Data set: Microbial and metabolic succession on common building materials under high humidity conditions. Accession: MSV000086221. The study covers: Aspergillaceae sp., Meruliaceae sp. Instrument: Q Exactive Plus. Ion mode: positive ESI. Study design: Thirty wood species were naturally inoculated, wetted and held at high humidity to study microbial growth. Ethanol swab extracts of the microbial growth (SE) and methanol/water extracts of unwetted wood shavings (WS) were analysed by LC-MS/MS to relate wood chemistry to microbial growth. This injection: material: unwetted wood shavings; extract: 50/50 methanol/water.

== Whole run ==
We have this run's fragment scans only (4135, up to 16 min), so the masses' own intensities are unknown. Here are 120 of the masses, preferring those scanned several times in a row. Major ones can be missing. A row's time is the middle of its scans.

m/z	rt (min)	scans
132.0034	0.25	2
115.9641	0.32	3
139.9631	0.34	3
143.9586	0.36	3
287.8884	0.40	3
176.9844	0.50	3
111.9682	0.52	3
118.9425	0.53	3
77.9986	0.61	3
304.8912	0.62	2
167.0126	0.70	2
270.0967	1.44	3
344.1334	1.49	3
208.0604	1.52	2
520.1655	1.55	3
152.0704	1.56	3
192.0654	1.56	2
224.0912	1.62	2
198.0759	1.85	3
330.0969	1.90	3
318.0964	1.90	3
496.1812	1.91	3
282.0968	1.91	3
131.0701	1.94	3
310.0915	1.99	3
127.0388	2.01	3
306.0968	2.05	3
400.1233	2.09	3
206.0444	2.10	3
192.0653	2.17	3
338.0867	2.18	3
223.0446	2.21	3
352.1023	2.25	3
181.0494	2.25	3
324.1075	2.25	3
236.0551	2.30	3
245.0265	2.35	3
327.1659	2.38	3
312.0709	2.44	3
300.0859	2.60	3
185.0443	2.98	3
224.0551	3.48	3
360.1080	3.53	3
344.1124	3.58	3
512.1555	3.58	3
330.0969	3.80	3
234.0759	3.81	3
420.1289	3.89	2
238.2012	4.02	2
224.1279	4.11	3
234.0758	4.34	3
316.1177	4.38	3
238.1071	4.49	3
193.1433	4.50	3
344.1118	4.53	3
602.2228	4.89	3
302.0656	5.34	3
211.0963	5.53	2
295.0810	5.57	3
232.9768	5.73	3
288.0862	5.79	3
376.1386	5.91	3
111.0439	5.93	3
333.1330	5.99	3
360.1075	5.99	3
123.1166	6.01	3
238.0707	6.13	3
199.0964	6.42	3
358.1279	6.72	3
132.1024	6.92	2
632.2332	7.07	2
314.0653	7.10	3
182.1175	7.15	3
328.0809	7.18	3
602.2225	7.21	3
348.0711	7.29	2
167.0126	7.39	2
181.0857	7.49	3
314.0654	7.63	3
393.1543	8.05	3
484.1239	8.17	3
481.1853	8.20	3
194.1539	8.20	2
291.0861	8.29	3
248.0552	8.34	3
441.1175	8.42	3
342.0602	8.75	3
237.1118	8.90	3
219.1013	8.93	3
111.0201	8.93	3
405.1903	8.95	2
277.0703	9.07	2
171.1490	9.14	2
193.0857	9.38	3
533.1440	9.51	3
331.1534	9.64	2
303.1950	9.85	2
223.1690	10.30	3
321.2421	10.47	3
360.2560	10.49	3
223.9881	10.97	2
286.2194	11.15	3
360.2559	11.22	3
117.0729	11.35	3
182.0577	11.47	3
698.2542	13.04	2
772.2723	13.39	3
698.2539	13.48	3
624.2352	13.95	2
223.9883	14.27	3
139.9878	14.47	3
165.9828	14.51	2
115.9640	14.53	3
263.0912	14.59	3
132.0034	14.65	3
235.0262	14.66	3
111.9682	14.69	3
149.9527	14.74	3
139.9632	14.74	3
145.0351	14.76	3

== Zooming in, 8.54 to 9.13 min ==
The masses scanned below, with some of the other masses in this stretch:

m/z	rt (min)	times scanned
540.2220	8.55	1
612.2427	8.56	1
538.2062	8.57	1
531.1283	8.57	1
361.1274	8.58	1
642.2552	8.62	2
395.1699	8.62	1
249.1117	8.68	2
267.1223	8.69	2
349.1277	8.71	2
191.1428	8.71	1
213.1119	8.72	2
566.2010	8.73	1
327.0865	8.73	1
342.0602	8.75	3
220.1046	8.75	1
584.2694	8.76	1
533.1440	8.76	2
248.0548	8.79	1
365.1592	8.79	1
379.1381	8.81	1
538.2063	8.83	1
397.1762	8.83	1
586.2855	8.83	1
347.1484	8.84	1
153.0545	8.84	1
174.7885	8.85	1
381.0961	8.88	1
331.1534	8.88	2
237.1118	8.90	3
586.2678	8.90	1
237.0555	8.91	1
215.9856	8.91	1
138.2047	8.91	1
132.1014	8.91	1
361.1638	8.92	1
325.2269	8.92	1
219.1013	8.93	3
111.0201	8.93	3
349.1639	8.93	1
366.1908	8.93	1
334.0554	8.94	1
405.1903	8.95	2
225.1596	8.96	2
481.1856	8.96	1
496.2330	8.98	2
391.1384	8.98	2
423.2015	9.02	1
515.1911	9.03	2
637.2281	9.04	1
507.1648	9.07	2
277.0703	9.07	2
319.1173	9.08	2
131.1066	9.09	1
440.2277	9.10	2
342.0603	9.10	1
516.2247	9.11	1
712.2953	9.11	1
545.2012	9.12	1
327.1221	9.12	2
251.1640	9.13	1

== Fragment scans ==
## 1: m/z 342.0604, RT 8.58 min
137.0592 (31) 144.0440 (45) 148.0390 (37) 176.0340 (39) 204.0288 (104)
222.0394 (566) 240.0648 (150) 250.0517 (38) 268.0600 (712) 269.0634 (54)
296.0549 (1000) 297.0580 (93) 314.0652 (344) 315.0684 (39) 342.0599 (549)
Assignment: C17H11NO7, [M+H]+: O=C(O)c1cc2cc(O)c(O)cc2c(C(=O)c2ccc(O)c(O)c2)n1 or an isomer (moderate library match).
Annotated peaks:
342.0599 = C17H12NO7+ precursor
314.0652 = C16H12NO6+ (CO lost)
296.0549 = C16H10NO5+ (CH2O2 lost)
268.0600 = C15H10NO4+ (C2H2O3 lost)
240.0648 = C14H10NO3+
222.0394 = C10H8NO5+
176.0340 = C9H6NO3+
148.0390 = C8H6NO2+

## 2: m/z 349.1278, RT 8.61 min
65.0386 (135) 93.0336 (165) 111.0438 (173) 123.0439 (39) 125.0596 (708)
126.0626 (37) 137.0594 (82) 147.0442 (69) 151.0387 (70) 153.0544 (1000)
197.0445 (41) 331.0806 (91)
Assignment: C18H21O7+; most likely C18H20O7 as [M+H]+. No structure assigned.
Annotated peaks:
197.0445 = C9H9O5+
153.0544 = C8H9O3+
151.0387 = C8H7O3+
147.0442 = C9H7O2+
137.0594 = C8H9O2+
125.0596 = C7H9O2+
111.0438 = C6H7O2+
93.0336 = C6H5O+
65.0386 = C5H5+
Ranked candidates for C18H20O7 [M+H]+:
COc1cc(C(O)C(CO)Oc2ccc(C=O)cc2OC)ccc1O, p=17%
COc1cc(C2Oc3cc(CO)cc(OC)c3OC2CO)ccc1O, p=5%
other, p=78%

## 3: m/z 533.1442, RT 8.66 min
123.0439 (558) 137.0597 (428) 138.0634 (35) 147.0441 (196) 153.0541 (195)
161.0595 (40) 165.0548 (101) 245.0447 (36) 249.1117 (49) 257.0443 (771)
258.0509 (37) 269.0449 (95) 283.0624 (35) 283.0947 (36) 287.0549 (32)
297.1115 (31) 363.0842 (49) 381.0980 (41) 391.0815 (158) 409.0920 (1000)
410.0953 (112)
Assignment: Ion formula probably C29H25O10+.
Annotated peaks:
409.0920 = C22H17O8+
391.0815 = C22H15O7+
381.0980 = C21H17O7+
363.0842 = C21H15O6+
269.0449 = C15H9O5+
257.0443 = C14H9O5+
249.1117 = C14H17O4+
165.0548 = C9H9O3+
153.0541 = C8H9O3+
147.0441 = C9H7O2+
137.0597 = C8H9O2+
123.0439 = C7H7O2+

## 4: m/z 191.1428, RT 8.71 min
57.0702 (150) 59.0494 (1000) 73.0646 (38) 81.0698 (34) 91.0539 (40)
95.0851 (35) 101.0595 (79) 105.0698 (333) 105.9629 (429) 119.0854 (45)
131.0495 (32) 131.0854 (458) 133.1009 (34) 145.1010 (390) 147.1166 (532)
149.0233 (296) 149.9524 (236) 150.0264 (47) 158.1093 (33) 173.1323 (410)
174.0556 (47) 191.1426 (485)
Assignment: Ion formula C13H19O+; adduct and structure open.
Annotated peaks:
191.1426 = C13H19O+ precursor
173.1323 = C13H17+ (H2O lost)
147.1166 = C11H15+ (C2H4O lost)
145.1010 = C11H13+ (C2H6O lost)
131.0854 = C10H11+ (C3H8O lost)
119.0854 = C9H11+ (C4H8O lost)
105.0698 = C8H9+ (C5H10O lost)
91.0539 = C7H7+
59.0494 = C3H7O+
57.0702 = C4H9+

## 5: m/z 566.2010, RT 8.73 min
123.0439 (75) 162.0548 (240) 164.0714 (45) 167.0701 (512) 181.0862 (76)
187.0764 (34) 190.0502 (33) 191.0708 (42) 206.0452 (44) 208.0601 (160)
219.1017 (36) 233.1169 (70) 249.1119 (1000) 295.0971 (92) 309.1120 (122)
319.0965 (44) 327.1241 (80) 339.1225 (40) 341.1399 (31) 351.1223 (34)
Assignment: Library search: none. Ranked ion formulas (unconfirmed): C30H32NO10+, score 0.60. If C30H32NO10+: assigned ions: 319.0965 C20H15O4+, 309.1120 C19H17O4+, 295.0971 C18H15O4+, 249.1119 C14H17O4+, 233.1169 C14H17O3+, 208.0601 C10H10NO4+, 206.0452 C10H8NO4+, 191.0708 C11H11O3+, 181.0862 C10H13O3+, 167.0701 C9H11O3+, 164.0714 C9H10NO2+, 162.0548 C9H8NO2+, 123.0439 C7H7O2+.

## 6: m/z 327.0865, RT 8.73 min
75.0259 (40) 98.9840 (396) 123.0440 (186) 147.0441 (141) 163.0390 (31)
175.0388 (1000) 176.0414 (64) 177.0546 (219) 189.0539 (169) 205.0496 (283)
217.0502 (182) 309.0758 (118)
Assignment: Ion formula C18H15O6+; adduct and structure open.
Annotated peaks:
309.0758 = C18H13O5+ (H2O lost)
217.0502 = C12H9O4+
205.0496 = C11H9O4+
189.0539 = C11H9O3+
177.0546 = C10H9O3+
175.0388 = C10H7O3+
147.0441 = C9H7O2+
123.0440 = C7H7O2+

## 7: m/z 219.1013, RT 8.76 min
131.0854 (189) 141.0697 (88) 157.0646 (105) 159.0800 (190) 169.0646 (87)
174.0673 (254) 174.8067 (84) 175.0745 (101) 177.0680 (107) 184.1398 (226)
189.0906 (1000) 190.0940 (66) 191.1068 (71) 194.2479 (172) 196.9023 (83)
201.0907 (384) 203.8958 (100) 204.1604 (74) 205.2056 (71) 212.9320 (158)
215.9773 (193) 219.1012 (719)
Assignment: Ion formula C13H15O3+; adduct and structure open.
Annotated peaks:
219.1012 = C13H15O3+ precursor
201.0907 = C13H13O2+ (H2O lost)
191.1068 = C12H15O2+ (CO lost)
189.0906 = C12H13O2+ (CH2O lost)
175.0745 = C11H11O2+ (C2H4O lost)
174.0673 = C11H10O2+•
169.0646 = C12H9O+
159.0800 = C11H11O+ (C2H4O2 lost)
157.0646 = C11H9O+ (C2H6O2 lost)
141.0697 = C11H9+ (C2H6O3 lost)
131.0854 = C10H11+ (C3H4O3 lost)
Ranked candidates for C13H16O4 [M+H-H2O]+:
CC(=O)c1ccc2c(c1)C(O)C(C(C)(C)O)O2, p=14%
other, p=86%

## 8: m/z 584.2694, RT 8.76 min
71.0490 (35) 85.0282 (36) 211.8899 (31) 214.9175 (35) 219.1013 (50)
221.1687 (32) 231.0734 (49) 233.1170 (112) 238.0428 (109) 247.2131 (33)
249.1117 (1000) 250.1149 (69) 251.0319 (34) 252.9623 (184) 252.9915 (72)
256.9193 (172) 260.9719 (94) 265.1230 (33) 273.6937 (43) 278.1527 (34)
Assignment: C28H42NO12+; most likely C28H38O12 as [M+NH4]+. No structure assigned.
Annotated peaks:
249.1117 = C14H17O4+
233.1170 = C14H17O3+
219.1013 = C13H15O3+
Ranked candidates for C28H38O12 [M+NH4]+:
COc1cc(C2c3c(cc(OC)c(O)c3OC)CC(CO)C2COC2OC(C)C(O)C(O)C2O)cc(OC)c1O, p=19%
COc1cc2c(c(OC)c1O)C(c1cc(OC)c(OC)c(OC)c1)C(COC1OCC(O)C(O)C1O)C(CO)C2, p=11%
COc1cc(C2c3cc(OC)c(O)c(OC)c3CC(CO)C2COC2OC(C)C(O)C(O)C2O)cc(OC)c1O, p=10%
other, p=60%

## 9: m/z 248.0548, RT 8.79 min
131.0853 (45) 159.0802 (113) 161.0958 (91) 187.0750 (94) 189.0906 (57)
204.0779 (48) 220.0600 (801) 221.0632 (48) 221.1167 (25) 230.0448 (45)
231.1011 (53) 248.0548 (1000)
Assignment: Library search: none. Ranked ion formulas (unconfirmed): C12H10NO5+, score 0.81. The first would be C12H9NO5 as [M+H]+. If C12H10NO5+: fragment formulas: 230.0448 C12H8NO4+, 220.0600 C11H10NO4+. Neutral losses: CO to 220.0600.

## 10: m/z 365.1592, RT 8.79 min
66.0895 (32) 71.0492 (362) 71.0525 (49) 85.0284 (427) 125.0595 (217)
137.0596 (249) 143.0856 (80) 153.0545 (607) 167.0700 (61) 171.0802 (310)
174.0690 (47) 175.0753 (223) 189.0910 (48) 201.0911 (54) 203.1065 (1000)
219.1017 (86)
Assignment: Ion formula probably C19H25O7+.
Annotated peaks:
219.1017 = C13H15O3+
203.1065 = C13H15O2+
201.0911 = C13H13O2+
189.0910 = C12H13O2+
175.0753 = C11H11O2+
171.0802 = C12H11O+
167.0700 = C9H11O3+
153.0545 = C8H9O3+
143.0856 = C11H11+
137.0596 = C8H9O2+
125.0595 = C7H9O2+
85.0284 = C4H5O2+
71.0492 = C4H7O+

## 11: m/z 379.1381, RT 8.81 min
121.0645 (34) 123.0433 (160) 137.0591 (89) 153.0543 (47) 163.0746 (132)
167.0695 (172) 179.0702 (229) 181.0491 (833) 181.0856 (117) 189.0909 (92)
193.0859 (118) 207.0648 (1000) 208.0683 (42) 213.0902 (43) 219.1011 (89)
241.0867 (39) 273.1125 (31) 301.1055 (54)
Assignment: C19H23O8+; most likely C19H22O8 as [M+H]+. No structure assigned.
Annotated peaks:
301.1055 = C17H17O5+ (C2H6O3 lost)
219.1011 = C13H15O3+
213.0902 = C14H13O2+
207.0648 = C11H11O4+
193.0859 = C11H13O3+
189.0909 = C12H13O2+
181.0856 = C10H13O3+
181.0491 = C9H9O4+
179.0702 = C10H11O3+
167.0695 = C9H11O3+
163.0746 = C10H11O2+
153.0543 = C8H9O3+
137.0591 = C8H9O2+
123.0433 = C7H7O2+
Ranked candidates for C19H22O8 [M+H]+:
COc1cc(C(=O)C(CO)c2cc(OC)c(O)c(OC)c2)cc(OC)c1O, p=18%
COc1cc(C(=O)C(CO)Oc2c(OC)cccc2OC)cc(OC)c1O, p=7%
other, p=75%

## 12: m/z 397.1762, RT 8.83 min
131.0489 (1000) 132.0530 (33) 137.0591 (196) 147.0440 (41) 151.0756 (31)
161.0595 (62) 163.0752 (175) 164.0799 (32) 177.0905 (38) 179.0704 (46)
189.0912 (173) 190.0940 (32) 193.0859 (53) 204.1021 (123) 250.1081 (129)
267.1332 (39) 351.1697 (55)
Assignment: C22H25N2O5+; most likely C22H24N2O5 as [M+H]+. No structure assigned.
Annotated peaks:
351.1697 = C21H23N2O3+ (CH2O2 lost)
250.1081 = C13H16NO4+
204.1021 = C12H14NO2+
193.0859 = C11H13O3+
189.0912 = C12H13O2+
179.0704 = C10H11O3+
163.0752 = C10H11O2+
161.0595 = C10H9O2+
147.0440 = C9H7O2+
137.0591 = C8H9O2+
131.0489 = C9H7O+

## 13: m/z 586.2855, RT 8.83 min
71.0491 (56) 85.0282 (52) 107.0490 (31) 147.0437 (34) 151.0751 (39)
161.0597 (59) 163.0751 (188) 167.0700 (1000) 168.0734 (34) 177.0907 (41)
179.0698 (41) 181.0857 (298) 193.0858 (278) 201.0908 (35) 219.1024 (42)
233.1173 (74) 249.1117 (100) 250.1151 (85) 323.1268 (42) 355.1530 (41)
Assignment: [M+NH4]+ of C28H40O12; a weak lead is COc1cc(CC(CO)C(COC2OC(C)C(O)C(O)C2O)Cc2cc(OC)c(O)c(OC)c2)cc(OC)c1O or something close to it.
Annotated peaks:
249.1117 = C14H17O4+
233.1173 = C14H17O3+
193.0858 = C11H13O3+
181.0857 = C10H13O3+
179.0698 = C10H11O3+
177.0907 = C11H13O2+
167.0700 = C9H11O3+
163.0751 = C10H11O2+
161.0597 = C10H9O2+
85.0282 = C4H5O2+
71.0491 = C4H7O+
Ranked candidates for C28H40O12 [M+NH4]+:
COc1cc(CC(CO)C(COC2OC(C)C(O)C(O)C2O)Cc2cc(OC)c(O)c(OC)c2)cc(OC)c1O, p=35%
other, p=65%

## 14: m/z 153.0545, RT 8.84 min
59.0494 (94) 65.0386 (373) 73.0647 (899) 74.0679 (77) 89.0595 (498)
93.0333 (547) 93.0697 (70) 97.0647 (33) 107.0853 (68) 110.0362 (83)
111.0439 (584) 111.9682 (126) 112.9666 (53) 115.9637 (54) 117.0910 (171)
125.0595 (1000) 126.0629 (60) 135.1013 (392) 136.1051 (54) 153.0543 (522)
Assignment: Ion formula C8H9O3+; adduct and structure open.
Annotated peaks:
153.0543 = C8H9O3+ precursor
125.0595 = C7H9O2+ (CO lost)
111.0439 = C6H7O2+ (C2H2O lost)
93.0333 = C6H5O+ (C2H4O2 lost)
65.0386 = C5H5+ (C3H4O3 lost)

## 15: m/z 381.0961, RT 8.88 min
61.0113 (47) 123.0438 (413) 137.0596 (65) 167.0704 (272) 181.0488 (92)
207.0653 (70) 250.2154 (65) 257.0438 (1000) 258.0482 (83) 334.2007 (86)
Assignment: Ion formula probably C19H18NaO7+. This ion alone may not settle the call.
Annotated peaks:
257.0438 = C14H9O5+
207.0653 = C11H11O4+
181.0488 = C9H9O4+
167.0704 = C9H11O3+
137.0596 = C8H9O2+
123.0438 = C7H7O2+

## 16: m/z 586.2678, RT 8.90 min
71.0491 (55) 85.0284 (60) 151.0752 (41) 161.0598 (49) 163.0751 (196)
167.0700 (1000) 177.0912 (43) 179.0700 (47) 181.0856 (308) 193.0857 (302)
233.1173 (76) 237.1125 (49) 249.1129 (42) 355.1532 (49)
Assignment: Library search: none. No confident formula. By mass alone: 85.0284 C4H5O2+, 71.0491 C4H7O+.

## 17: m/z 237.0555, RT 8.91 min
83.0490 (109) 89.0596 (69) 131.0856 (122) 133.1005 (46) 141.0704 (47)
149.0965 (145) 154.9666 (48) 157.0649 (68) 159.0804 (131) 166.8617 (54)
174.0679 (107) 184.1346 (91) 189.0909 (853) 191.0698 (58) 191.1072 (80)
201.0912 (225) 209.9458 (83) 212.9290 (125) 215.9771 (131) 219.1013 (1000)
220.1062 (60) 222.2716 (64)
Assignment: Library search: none. No confident formula. By mass alone: 89.0596 C4H9O2+, 83.0490 C5H7O+.

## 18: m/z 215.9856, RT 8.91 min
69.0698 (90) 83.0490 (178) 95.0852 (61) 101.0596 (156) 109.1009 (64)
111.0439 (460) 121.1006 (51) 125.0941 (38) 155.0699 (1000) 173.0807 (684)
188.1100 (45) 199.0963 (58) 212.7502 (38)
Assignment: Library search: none. No confident formula.

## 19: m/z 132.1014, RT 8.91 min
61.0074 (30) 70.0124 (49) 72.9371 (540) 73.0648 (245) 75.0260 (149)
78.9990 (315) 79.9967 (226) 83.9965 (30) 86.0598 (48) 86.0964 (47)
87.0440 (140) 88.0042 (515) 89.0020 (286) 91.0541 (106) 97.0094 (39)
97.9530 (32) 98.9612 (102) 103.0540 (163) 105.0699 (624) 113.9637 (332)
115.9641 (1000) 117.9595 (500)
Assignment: Ion formula probably C6H14NO2+. This spectrum alone may not be enough to confirm it. Some main peaks are unassigned, so the spectrum may be mixed.

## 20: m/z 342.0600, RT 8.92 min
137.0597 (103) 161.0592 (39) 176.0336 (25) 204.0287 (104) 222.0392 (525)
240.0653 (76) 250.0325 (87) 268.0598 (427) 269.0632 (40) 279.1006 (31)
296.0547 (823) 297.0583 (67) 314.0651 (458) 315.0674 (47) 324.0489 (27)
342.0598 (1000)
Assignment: [M+H]+ of C17H11NO7; best candidate, uncertain: O=C(O)c1cc2cc(O)c(O)cc2c(C(=O)c2ccc(O)c(O)c2)n1.
Annotated peaks:
342.0598 = C17H12NO7+ precursor
314.0651 = C16H12NO6+ (CO lost)
296.0547 = C16H10NO5+ (CH2O2 lost)
268.0598 = C15H10NO4+ (C2H2O3 lost)
240.0653 = C14H10NO3+
222.0392 = C10H8NO5+
204.0287 = C10H6NO4+
Ranked candidates for C17H11NO7 [M+H]+:
O=C(O)c1cc2cc(O)c(O)cc2c(C(=O)c2ccc(O)c(O)c2)n1, p=65%
O=C=C1c2cc(O)c(O)cc2C(C(=O)c2ccc(O)c(O)c2)=NC1O, p=7%
trididemnic acid B, O=C(O)c1cc(O)c2c(C(=O)c3ccc(O)c(O)c3)ccc(O)c2n1, p=7%
other, p=21%

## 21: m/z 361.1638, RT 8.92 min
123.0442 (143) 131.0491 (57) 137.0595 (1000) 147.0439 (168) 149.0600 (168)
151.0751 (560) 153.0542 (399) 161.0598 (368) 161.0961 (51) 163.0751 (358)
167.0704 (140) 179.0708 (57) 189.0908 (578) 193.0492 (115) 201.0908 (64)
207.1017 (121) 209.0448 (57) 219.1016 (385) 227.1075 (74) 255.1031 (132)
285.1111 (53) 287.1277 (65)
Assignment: Ion formula C20H25O6+; adduct and structure open.
Annotated peaks:
287.1277 = C17H19O4+ (C3H6O2 lost)
285.1111 = C17H17O4+ (C3H8O2 lost)
227.1075 = C15H15O2+
219.1016 = C13H15O3+
209.0448 = C10H9O5+
207.1017 = C12H15O3+
201.0908 = C13H13O2+
193.0492 = C10H9O4+
189.0908 = C12H13O2+
179.0708 = C10H11O3+
167.0704 = C9H11O3+
163.0751 = C10H11O2+
161.0961 = C11H13O+
161.0598 = C10H9O2+
153.0542 = C8H9O3+
151.0751 = C9H11O2+
149.0600 = C9H9O2+
147.0439 = C9H7O2+
137.0595 = C8H9O2+
131.0491 = C9H7O+
123.0442 = C7H7O2+

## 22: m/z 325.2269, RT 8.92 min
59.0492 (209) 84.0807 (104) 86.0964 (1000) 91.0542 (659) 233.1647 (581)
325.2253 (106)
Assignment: Ion formula C21H29N2O+; adduct and structure open.
Annotated peaks:
325.2253 = C21H29N2O+ precursor
233.1647 = C14H21N2O+ (C7H8 lost)
91.0542 = C7H7+
86.0964 = C5H12N+
84.0807 = C5H10N+
59.0492 = C3H7O+

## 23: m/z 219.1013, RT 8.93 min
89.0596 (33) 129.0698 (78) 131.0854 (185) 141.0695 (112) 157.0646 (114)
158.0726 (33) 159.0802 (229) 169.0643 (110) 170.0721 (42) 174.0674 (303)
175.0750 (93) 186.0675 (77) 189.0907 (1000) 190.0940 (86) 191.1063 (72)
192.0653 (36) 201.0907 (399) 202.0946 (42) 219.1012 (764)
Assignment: Ion formula C13H15O3+; adduct and structure open.
Annotated peaks:
219.1012 = C13H15O3+ precursor
201.0907 = C13H13O2+ (H2O lost)
191.1063 = C12H15O2+ (CO lost)
189.0907 = C12H13O2+ (CH2O lost)
175.0750 = C11H11O2+ (C2H4O lost)
174.0674 = C11H10O2+•
169.0643 = C12H9O+
159.0802 = C11H11O+ (C2H4O2 lost)
157.0646 = C11H9O+ (C2H6O2 lost)
141.0695 = C11H9+ (C2H6O3 lost)
131.0854 = C10H11+ (C3H4O3 lost)
129.0698 = C10H9+ (C3H6O3 lost)

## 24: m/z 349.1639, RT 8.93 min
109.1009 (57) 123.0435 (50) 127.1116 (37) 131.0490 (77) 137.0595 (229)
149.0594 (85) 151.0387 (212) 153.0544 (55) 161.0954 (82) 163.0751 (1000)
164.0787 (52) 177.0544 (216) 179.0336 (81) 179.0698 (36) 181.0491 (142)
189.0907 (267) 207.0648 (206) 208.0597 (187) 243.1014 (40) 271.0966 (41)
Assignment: C19H25O6+; most likely C19H24O6 as [M+H]+. No structure assigned.
Annotated peaks:
271.0966 = C16H15O4+
207.0648 = C11H11O4+
189.0907 = C12H13O2+
181.0491 = C9H9O4+
179.0336 = C9H7O4+
177.0544 = C10H9O3+
163.0751 = C10H11O2+
161.0954 = C11H13O+
153.0544 = C8H9O3+
151.0387 = C8H7O3+
149.0594 = C9H9O2+
137.0595 = C8H9O2+
131.0490 = C9H7O+
123.0435 = C7H7O2+
109.1009 = C8H13+

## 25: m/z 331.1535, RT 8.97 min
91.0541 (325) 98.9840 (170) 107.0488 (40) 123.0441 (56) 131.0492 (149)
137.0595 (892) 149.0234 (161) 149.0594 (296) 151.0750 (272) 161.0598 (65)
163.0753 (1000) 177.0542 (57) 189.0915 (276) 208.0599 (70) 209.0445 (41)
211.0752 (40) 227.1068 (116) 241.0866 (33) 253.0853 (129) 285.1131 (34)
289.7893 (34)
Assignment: C19H23O5+; most likely C19H22O5 as [M+H]+. No structure assigned.
Annotated peaks:
253.0853 = C16H13O3+
227.1068 = C15H15O2+
209.0445 = C10H9O5+
189.0915 = C12H13O2+
177.0542 = C10H9O3+
163.0753 = C10H11O2+
161.0598 = C10H9O2+
151.0750 = C9H11O2+
149.0594 = C9H9O2+
149.0234 = C8H5O3+
137.0595 = C8H9O2+
131.0492 = C9H7O+
123.0441 = C7H7O2+
107.0488 = C7H7O+
91.0541 = C7H7+

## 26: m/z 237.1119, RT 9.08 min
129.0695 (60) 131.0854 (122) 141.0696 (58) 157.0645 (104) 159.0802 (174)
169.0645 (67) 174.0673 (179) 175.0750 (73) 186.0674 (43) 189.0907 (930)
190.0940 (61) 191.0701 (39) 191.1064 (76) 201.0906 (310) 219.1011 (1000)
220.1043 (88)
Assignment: C13H17O4+; most likely C13H16O4 as [M+H]+. No structure assigned.
Annotated peaks:
219.1011 = C13H15O3+ (H2O lost)
201.0906 = C13H13O2+ (2 H2O lost)
191.1064 = C12H15O2+ (CH2O2 lost)
189.0907 = C12H13O2+ (CH4O2 lost)
175.0750 = C11H11O2+ (C2H6O2 lost)
174.0673 = C11H10O2+•
169.0645 = C12H9O+
159.0802 = C11H11O+ (C2H6O3 lost)
157.0645 = C11H9O+
141.0696 = C11H9+
131.0854 = C10H11+
129.0695 = C10H9+
Ranked candidates for C13H16O4 [M+H]+:
COc1cc(C2OCC3COCC32)ccc1O, p=29%
COc1cc(C23COCC2COC3)ccc1O, p=14%
other, p=57%

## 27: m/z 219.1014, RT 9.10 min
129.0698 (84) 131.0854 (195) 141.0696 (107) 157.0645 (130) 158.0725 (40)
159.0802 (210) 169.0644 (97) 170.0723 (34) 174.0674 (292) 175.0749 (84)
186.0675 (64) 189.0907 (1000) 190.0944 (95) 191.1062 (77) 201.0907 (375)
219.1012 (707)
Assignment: Appears at about the same time as scan 26, and together they fit one molecule, C13H16O4, as [M+H]+ there and [M+H-H2O]+ here. So this ion is probably C13H15O3+.
Annotated peaks:
219.1012 = C13H15O3+ precursor
201.0907 = C13H13O2+ (H2O lost)
191.1062 = C12H15O2+ (CO lost)
189.0907 = C12H13O2+ (CH2O lost)
175.0749 = C11H11O2+ (C2H4O lost)
174.0674 = C11H10O2+•
169.0644 = C12H9O+
159.0802 = C11H11O+ (C2H4O2 lost)
157.0645 = C11H9O+ (C2H6O2 lost)
141.0696 = C11H9+ (C2H6O3 lost)
131.0854 = C10H11+ (C3H4O3 lost)
129.0698 = C10H9+ (C3H6O3 lost)

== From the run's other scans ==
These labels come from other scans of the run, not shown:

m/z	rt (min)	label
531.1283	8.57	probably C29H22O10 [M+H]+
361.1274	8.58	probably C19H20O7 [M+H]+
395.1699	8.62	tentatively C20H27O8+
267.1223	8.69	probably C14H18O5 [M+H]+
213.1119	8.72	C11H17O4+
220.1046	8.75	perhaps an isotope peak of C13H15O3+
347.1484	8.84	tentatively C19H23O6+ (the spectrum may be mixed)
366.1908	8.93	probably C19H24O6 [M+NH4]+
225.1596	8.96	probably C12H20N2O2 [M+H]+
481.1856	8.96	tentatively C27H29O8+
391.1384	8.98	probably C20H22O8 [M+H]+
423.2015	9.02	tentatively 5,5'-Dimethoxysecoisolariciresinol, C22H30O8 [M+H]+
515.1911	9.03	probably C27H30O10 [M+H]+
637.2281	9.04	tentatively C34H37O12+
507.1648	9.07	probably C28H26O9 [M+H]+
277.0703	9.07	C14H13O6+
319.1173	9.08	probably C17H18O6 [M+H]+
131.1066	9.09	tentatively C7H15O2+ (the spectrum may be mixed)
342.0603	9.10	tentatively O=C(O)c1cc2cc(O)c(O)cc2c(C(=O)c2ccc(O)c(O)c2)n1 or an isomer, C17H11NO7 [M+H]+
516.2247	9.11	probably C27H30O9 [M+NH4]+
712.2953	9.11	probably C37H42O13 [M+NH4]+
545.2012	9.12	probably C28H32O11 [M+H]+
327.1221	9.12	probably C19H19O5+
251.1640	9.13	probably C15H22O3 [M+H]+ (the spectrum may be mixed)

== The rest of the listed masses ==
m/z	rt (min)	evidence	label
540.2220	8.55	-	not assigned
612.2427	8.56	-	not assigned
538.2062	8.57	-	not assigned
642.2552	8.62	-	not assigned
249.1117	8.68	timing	probably [M+H-H2O]+ of the molecule that gives 267.1223 (C14H18O5)
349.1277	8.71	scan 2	probably C18H20O7 [M+H]+
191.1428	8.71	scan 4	C13H19O+
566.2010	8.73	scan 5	not assigned
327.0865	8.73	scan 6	C18H15O6+
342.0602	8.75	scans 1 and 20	tentatively O=C(O)c1cc2cc(O)c(O)cc2c(C(=O)c2ccc(O)c(O)c2)n1 or an isomer, C17H11NO7 [M+H]+
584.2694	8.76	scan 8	probably C28H38O12 [M+NH4]+
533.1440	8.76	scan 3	tentatively C29H25O10+
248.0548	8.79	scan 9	not assigned
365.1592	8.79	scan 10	tentatively C19H25O7+
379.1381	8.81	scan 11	probably C19H22O8 [M+H]+
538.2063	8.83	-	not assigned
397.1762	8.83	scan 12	probably C22H24N2O5 [M+H]+
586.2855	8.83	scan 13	tentatively COc1cc(CC(CO)C(COC2OC(C)C(O)C(O)C2O)Cc2cc(OC)c(O)c(OC)c2)cc(OC)c1O or an isomer, C28H40O12 [M+NH4]+
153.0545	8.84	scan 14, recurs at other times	C8H9O3+ (perhaps background, or a peak's tail)
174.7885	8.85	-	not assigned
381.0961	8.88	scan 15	tentatively C19H18NaO7+
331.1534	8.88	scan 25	probably C19H22O5 [M+H]+
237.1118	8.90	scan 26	probably C13H16O4 [M+H]+
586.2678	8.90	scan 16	not assigned
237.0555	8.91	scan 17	not assigned
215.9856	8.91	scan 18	not assigned
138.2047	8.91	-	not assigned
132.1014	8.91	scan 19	tentatively C6H14NO2+ (the spectrum may be mixed)
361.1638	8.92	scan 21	C20H25O6+
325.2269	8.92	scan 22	C21H29N2O+
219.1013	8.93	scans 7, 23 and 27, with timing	probably [M+H-H2O]+ of the molecule that gives 237.1118 (C13H16O4)
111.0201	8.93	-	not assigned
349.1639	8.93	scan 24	probably C19H24O6 [M+H]+
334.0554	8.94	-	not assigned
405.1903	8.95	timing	probably [M+H-H2O]+ of the molecule that gives 423.2015 (tentatively 5,5'-Dimethoxysecoisolariciresinol)
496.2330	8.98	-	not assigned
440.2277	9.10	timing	probably [M+NH4]+ of the molecule that gives 423.2015 (tentatively 5,5'-Dimethoxysecoisolariciresinol)

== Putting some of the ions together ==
- At 8.69 min, 2 masses probably come from one molecule, C14H18O5: 267.1223 [M+H]+ and 249.1117 [M+H-H2O]+.
- At 8.90 min, 2 masses probably come from one molecule, C13H16O4: 237.1118 [M+H]+ and 219.1013 [M+H-H2O]+.
- At 9.02 min, 3 masses probably come from one molecule, tentatively 5,5'-Dimethoxysecoisolariciresinol (C22H30O8): 423.2015 [M+H]+, 440.2277 [M+NH4]+ and 405.1903 [M+H-H2O]+.